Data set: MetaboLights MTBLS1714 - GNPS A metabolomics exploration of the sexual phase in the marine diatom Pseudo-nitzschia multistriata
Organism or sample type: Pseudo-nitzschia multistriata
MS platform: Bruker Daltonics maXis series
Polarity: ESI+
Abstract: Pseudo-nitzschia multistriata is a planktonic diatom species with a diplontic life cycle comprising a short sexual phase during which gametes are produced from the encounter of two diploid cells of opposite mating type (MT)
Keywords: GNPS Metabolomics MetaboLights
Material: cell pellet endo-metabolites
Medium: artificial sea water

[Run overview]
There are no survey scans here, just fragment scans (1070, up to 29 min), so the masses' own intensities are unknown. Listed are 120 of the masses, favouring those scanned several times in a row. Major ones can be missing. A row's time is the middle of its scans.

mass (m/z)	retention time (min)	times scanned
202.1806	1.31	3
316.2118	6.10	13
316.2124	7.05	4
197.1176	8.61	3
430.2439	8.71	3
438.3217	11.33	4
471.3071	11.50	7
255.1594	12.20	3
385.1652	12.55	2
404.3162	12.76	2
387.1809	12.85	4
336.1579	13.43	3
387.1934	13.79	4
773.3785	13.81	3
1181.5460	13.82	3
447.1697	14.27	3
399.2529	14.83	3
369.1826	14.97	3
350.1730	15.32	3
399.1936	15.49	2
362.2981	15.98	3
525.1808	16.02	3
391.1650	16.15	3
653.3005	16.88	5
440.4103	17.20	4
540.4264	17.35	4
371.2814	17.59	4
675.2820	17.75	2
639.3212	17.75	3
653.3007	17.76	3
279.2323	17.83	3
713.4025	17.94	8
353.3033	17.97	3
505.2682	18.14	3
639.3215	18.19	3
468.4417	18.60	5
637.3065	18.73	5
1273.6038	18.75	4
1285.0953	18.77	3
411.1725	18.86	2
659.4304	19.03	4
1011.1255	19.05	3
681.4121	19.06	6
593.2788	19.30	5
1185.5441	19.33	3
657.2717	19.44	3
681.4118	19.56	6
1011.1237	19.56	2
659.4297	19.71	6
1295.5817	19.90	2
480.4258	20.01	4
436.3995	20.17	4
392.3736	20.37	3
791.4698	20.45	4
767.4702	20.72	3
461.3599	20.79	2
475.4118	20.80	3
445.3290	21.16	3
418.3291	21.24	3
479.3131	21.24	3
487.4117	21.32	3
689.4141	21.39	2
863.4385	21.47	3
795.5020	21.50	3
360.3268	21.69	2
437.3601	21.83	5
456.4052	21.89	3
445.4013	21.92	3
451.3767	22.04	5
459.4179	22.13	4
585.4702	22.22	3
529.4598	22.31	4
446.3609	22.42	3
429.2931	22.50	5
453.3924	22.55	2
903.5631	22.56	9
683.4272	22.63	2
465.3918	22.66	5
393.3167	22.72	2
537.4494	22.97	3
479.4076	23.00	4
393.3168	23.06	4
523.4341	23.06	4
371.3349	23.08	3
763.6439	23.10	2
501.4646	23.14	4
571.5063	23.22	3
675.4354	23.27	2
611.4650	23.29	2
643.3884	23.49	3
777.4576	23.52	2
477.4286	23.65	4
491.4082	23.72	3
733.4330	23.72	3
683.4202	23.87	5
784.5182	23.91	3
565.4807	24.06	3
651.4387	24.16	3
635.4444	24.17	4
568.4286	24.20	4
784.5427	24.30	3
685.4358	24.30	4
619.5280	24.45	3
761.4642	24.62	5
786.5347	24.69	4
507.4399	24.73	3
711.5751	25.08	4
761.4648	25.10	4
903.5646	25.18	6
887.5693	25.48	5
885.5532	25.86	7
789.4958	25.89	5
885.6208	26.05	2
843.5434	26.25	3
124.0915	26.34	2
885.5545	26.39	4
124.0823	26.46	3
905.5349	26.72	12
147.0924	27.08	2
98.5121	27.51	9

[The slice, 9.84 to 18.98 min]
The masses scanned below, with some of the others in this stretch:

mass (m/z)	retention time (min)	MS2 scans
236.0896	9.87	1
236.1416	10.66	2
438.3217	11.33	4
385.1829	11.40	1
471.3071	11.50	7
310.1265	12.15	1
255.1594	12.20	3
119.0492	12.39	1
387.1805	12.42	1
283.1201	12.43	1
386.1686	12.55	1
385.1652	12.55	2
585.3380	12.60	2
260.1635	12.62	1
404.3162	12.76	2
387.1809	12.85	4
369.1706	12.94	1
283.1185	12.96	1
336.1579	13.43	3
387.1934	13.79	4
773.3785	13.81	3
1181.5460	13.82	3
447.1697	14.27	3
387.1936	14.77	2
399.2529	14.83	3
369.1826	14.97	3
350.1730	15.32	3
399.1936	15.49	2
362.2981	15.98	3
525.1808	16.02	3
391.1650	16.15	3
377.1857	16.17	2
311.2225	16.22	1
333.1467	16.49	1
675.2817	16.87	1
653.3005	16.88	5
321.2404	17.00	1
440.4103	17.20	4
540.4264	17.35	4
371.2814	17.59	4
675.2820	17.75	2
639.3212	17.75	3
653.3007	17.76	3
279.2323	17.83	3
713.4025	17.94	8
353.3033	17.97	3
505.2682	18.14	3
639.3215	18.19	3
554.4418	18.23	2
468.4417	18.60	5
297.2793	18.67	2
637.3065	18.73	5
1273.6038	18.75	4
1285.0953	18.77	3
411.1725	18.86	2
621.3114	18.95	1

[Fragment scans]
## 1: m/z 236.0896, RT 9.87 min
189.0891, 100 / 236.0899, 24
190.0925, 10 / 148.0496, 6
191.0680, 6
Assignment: C10H15NNaO4+; most likely C10H15NO4 as [M+Na]+. No structure assigned.

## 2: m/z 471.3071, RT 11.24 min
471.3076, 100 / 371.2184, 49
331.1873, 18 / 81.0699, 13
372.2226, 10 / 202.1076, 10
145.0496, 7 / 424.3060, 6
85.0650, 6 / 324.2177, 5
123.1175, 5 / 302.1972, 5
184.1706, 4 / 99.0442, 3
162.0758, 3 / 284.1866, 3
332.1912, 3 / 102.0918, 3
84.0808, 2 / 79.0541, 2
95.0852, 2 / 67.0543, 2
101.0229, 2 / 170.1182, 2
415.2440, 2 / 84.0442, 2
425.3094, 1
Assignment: Tentative composition C24H43N2O7+. A better scan would help confirm this.
Peaks: 67.0543 = C5H7+; 79.0541 = C6H7+; 81.0699 = C6H9+; 84.0808 = C5H10N+; 85.0650 = C5H9O+; 95.0852 = C7H11+; 99.0442 = C5H7O2+; 101.0229 = C4H5O3+; 102.0918 = C5H12NO+; 123.1175 = C9H15+; 145.0496 = C6H9O4+; 162.0758 = C6H12NO4+; 184.1706 = C11H22NO+; 202.1076 = C9H16NO4+; 284.1866 = C15H26NO4+ (C9H17NO3 lost); 302.1972 = C15H28NO5+ (C9H15NO2 lost); 324.2177 = C18H30NO4+ (C6H13NO3 lost); 331.1873 = C15H27N2O6+ (C9H16O lost); 371.2184 = C18H31N2O6+ (C6H12O lost); 471.3076 = C24H43N2O7+ (precursor)

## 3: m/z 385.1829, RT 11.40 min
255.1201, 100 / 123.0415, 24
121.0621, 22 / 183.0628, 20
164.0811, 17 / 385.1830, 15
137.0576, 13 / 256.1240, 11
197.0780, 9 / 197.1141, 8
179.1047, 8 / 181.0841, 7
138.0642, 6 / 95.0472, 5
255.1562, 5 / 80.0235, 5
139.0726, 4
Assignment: Tentative composition C17H30NaO8+.
Peaks: 95.0472 = C4H8NaO+; 121.0621 = C6H10NaO+; 123.0415 = C5H8NaO2+; 137.0576 = C6H10NaO2+; 139.0726 = C6H12NaO2+; 179.1047 = C9H16NaO2+; 181.0841 = C8H14NaO3+; 183.0628 = C7H12NaO4+; 197.0780 = C8H14NaO4+ (C9H16O4 lost); 197.1141 = C9H18NaO3+ (C8H12O5 lost); 255.1201 = C11H20NaO5+ (C6H10O3 lost); 255.1562 = C12H24NaO4+ (C5H6O4 lost); 385.1830 = C17H30NaO8+ (precursor)

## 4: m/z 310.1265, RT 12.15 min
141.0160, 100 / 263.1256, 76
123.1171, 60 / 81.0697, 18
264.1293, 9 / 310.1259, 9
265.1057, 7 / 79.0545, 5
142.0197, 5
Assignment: Tentative composition C13H21NNaO6+.
Peaks: 79.0545 = C6H7+; 81.0697 = C6H9+; 123.1171 = C9H15+ (C4H6NNaO6 lost); 141.0160 = C4H6NaO4+ (C9H15NO2 lost); 265.1057 = C12H18NaO5+ (CH3NO lost); 310.1259 = C13H21NNaO6+ (precursor)

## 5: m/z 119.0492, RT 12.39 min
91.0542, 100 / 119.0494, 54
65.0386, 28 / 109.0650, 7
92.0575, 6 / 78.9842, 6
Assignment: C8H7O+; most likely C8H6O as [M+H]+. No structure assigned.
Peaks: 65.0386 = C5H5+ (C3H2O lost); 91.0542 = C7H7+ (CO lost); 119.0494 = C8H7O+ (precursor)
Candidates, with the chance of each: Benzofuran, c1ccc2occc2c1 as [M+H]+ 0.18; Phenylacetic acid, O=C(O)Cc1ccccc1 as [M+H-H2O]+ 0.07; something else 0.75

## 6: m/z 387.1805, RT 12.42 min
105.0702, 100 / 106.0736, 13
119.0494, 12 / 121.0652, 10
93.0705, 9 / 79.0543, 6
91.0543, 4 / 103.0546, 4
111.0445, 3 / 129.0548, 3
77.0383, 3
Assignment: Tentatively Cc1ccc(C2OC3COC(c4ccc(C)cc4)OC3C(C(O)CO)O2)cc1 (C22H26O6, [M+H]+).
Peaks: 79.0543 = C6H7+; 91.0543 = C7H7+; 93.0705 = C7H9+; 105.0702 = C8H9+; 119.0494 = C8H7O+; 121.0652 = C8H9O+
Candidates for C22H26O6 [M+H]+, with the chance of each: Cc1ccc(C2OC3COC(c4ccc(C)cc4)OC3C(C(O)CO)O2)cc1 0.51; Cc1ccc(C2OCC(C3OC(c4ccc(C)cc4)OC3C(O)CO)O2)cc1 0.05; Cc1ccc(C2OCC(C(O)C(O)C3COC(c4ccc(C)cc4)O3)O2)cc1 0.04; something else 0.40

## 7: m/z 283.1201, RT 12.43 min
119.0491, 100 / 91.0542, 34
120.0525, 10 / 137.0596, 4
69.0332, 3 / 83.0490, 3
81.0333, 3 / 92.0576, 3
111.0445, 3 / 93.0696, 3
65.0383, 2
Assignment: Fragments with one fitting formula: 91.0542 C7H7+. Formula candidates: C15H15N4O2+ 0.34.

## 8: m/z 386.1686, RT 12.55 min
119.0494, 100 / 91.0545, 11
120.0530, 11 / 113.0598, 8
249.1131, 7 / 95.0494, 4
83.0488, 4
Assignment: C22H25O6+; most likely C22H24O6 as [M+H]+. No structure assigned. What was isolated is the M+1 isotope of that ion.

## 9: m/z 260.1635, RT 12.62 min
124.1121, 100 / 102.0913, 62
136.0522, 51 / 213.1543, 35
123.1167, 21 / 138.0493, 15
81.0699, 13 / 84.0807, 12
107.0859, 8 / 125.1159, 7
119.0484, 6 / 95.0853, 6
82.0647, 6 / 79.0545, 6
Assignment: C16H22NO2+; most likely C16H21NO2 as [M+H]+. No structure assigned.
Peaks: 79.0545 = C6H7+ (C10H15NO2 lost); 81.0699 = C6H9+ (C10H13NO2 lost); 82.0647 = C5H8N+ (C11H14O2 lost); 84.0807 = C5H10N+ (C11H12O2 lost); 95.0853 = C7H11+ (C9H11NO2 lost); 102.0913 = C5H12NO+ (C11H10O lost); 107.0859 = C8H11+ (C8H11NO2 lost); 119.0484 = C8H7O+ (C8H15NO lost); 123.1167 = C9H15+ (C7H7NO2 lost); 124.1121 = C8H14N+ (C8H8O2 lost); 136.0522 = C8H8O2+•

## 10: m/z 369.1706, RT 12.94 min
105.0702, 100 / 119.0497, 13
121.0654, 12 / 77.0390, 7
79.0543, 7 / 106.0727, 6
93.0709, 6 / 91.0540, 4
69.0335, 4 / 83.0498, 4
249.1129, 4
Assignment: Tentative composition C22H25O5+.
Peaks: 77.0390 = C6H5+; 79.0543 = C6H7+; 91.0540 = C7H7+; 93.0709 = C7H9+; 105.0702 = C8H9+; 119.0497 = C8H7O+; 121.0654 = C8H9O+
Candidates for C22H24O5 [M+H]+, with the chance of each: Cc1ccc(C2OCC3OC4COC(c5ccc(C)cc5)OC4C3O2)cc1 (in silico) 0.07; Cc1ccc(C2OCC3OCC4OC(c5ccc(C)cc5)OC4C3O2)cc1 (in silico) 0.03; something else 0.90

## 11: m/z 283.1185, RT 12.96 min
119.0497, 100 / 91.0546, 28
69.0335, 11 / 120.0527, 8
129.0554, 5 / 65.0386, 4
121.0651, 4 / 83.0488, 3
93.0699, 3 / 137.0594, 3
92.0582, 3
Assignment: Formula candidates: C14H19O6+ 0.79. Top candidate: [M+H]+ of C14H18O6. If C14H19O6+: peaks explained: 129.0554 C6H9O3+, 119.0497 C8H7O+, 91.0546 C7H7+, 69.0335 C4H5O+, 65.0386 C5H5+.

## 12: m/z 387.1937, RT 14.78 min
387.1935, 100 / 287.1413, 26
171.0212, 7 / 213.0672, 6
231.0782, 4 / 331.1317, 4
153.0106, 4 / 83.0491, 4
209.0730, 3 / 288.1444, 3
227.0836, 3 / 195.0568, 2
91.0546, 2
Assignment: Neutral losses: C4H8 to 331.1317. Fragments with one fitting formula: 91.0546 C7H7+. Formula candidates: C19H32O6P+ 0.47.

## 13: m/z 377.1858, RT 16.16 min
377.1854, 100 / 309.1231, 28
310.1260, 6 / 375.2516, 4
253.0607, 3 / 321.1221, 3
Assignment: Neutral losses: C5H8 to 309.1231. Formula candidates: C23H25N2O3+ 0.23.

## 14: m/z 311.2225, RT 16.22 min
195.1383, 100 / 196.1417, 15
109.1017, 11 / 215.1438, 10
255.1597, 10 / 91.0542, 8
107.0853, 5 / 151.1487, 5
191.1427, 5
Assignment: C18H31O4+; most likely C18H30O4 as [M+H]+. No structure assigned.
Peaks: 91.0542 = C7H7+; 107.0853 = C8H11+; 109.1017 = C8H13+; 151.1487 = C11H19+ (C7H12O4 lost); 191.1427 = C13H19O+ (C5H12O3 lost); 195.1383 = C12H19O2+ (C6H12O2 lost); 215.1438 = C15H19O+; 255.1597 = C14H23O4+ (C4H8 lost)

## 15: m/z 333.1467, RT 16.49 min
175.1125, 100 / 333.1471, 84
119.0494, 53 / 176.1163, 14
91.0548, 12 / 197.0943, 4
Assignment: Fragments with one fitting formula: 91.0548 C7H7+. Formula candidates: C20H22NaO3+ 0.19.

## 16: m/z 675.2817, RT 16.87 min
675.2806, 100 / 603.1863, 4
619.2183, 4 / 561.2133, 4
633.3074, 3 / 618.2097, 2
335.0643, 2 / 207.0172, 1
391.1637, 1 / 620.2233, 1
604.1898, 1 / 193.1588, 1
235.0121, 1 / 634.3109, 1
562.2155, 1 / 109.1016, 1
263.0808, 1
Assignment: Neutral losses: C4H8 to 619.2183. Fragments with one fitting formula: 109.1016 C8H13+.

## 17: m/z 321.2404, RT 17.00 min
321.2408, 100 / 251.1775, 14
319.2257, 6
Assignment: The ion is C18H34NaO3+. Another ion of the same compound would help confirm this.

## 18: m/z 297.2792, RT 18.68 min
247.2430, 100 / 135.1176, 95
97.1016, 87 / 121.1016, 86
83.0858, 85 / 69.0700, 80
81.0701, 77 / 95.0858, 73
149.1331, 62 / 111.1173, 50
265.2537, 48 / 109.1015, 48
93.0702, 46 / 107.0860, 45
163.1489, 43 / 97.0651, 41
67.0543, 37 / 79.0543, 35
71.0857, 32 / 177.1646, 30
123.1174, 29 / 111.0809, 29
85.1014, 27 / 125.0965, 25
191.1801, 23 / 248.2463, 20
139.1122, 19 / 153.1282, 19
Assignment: C19H37O2+; most likely C19H36O2 as [M+H]+. No structure assigned. Class: Fatty Acyls.
Peaks: 67.0543 = C5H7+; 69.0700 = C5H9+; 71.0857 = C5H11+; 79.0543 = C6H7+; 81.0701 = C6H9+; 83.0858 = C6H11+; 85.1014 = C6H13+; 93.0702 = C7H9+; 95.0858 = C7H11+; 97.0651 = C6H9O+; 97.1016 = C7H13+; 107.0860 = C8H11+; 109.1015 = C8H13+ (C11H24O2 lost); 111.0809 = C7H11O+ (C12H26O lost); 111.1173 = C8H15+ (C11H22O2 lost); 121.1016 = C9H13+; 123.1174 = C9H15+ (C10H22O2 lost); 125.0965 = C8H13O+ (C11H24O lost); 135.1176 = C10H15+; 139.1122 = C9H15O+ (C10H22O lost); 149.1331 = C11H17+; 153.1282 = C10H17O+ (C9H20O lost); 163.1489 = C12H19+; 247.2430 = C18H31+; 265.2537 = C18H33O+ (CH4O lost)

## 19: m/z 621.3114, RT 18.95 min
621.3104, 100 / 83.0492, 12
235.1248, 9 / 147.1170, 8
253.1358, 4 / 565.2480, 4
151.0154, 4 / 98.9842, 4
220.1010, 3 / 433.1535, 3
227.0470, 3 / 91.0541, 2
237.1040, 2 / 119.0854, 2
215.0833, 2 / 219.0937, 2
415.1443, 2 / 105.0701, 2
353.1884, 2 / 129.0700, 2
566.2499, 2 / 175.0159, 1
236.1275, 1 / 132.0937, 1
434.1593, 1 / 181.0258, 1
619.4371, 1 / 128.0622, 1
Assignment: Neutral losses: C4H8 to 565.2480. Fragments with one fitting formula: 147.1170 C11H15+, 129.0700 C10H9+, 119.0854 C9H11+, 105.0701 C8H9+, 91.0541 C7H7+. Formula candidates: C33H51O7P2+ 0.13.

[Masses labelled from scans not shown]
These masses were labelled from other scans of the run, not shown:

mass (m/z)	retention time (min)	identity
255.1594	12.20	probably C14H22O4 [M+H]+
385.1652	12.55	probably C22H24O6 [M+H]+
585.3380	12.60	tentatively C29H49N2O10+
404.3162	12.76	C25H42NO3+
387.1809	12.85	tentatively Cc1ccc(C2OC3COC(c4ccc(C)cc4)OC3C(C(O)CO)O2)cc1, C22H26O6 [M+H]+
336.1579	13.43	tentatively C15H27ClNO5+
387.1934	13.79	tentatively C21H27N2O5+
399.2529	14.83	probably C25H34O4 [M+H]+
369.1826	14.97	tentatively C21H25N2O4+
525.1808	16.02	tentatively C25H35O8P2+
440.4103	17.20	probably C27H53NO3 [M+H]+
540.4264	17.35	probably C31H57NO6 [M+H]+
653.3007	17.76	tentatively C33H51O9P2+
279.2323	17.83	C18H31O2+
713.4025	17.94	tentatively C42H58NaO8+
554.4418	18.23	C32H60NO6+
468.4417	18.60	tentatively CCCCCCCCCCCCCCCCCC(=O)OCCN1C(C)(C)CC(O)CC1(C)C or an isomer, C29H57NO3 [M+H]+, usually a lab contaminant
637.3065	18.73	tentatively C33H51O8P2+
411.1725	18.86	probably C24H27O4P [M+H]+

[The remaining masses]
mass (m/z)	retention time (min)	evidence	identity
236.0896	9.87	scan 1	probably C10H15NO4 [M+Na]+
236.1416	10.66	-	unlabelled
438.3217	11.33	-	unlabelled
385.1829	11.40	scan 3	tentatively C17H30NaO8+
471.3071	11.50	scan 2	tentatively C24H43N2O7+
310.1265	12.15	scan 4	tentatively C13H21NNaO6+
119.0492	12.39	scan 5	probably C8H6O [M+H]+
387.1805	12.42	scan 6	tentatively Cc1ccc(C2OC3COC(c4ccc(C)cc4)OC3C(C(O)CO)O2)cc1, C22H26O6 [M+H]+
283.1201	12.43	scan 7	unlabelled
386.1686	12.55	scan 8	perhaps an isotope peak of C22H25O6+
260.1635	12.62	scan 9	probably C16H21NO2 [M+H]+
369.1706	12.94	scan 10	tentatively C22H25O5+
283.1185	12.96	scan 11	unlabelled
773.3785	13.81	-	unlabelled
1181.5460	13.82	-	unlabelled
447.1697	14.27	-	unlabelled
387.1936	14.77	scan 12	unlabelled
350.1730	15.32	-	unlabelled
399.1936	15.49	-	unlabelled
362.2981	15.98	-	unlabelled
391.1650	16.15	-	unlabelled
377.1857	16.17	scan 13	unlabelled
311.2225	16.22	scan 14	probably C18H30O4 [M+H]+
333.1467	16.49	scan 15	unlabelled
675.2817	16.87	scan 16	unlabelled
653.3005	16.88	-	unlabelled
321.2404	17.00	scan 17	probably C18H34NaO3+
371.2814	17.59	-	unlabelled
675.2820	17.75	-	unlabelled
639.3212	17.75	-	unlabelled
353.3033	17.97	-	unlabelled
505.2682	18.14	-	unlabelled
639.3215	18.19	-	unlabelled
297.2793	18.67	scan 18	probably C19H36O2 [M+H]+
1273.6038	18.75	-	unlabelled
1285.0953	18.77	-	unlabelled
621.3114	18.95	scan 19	unlabelled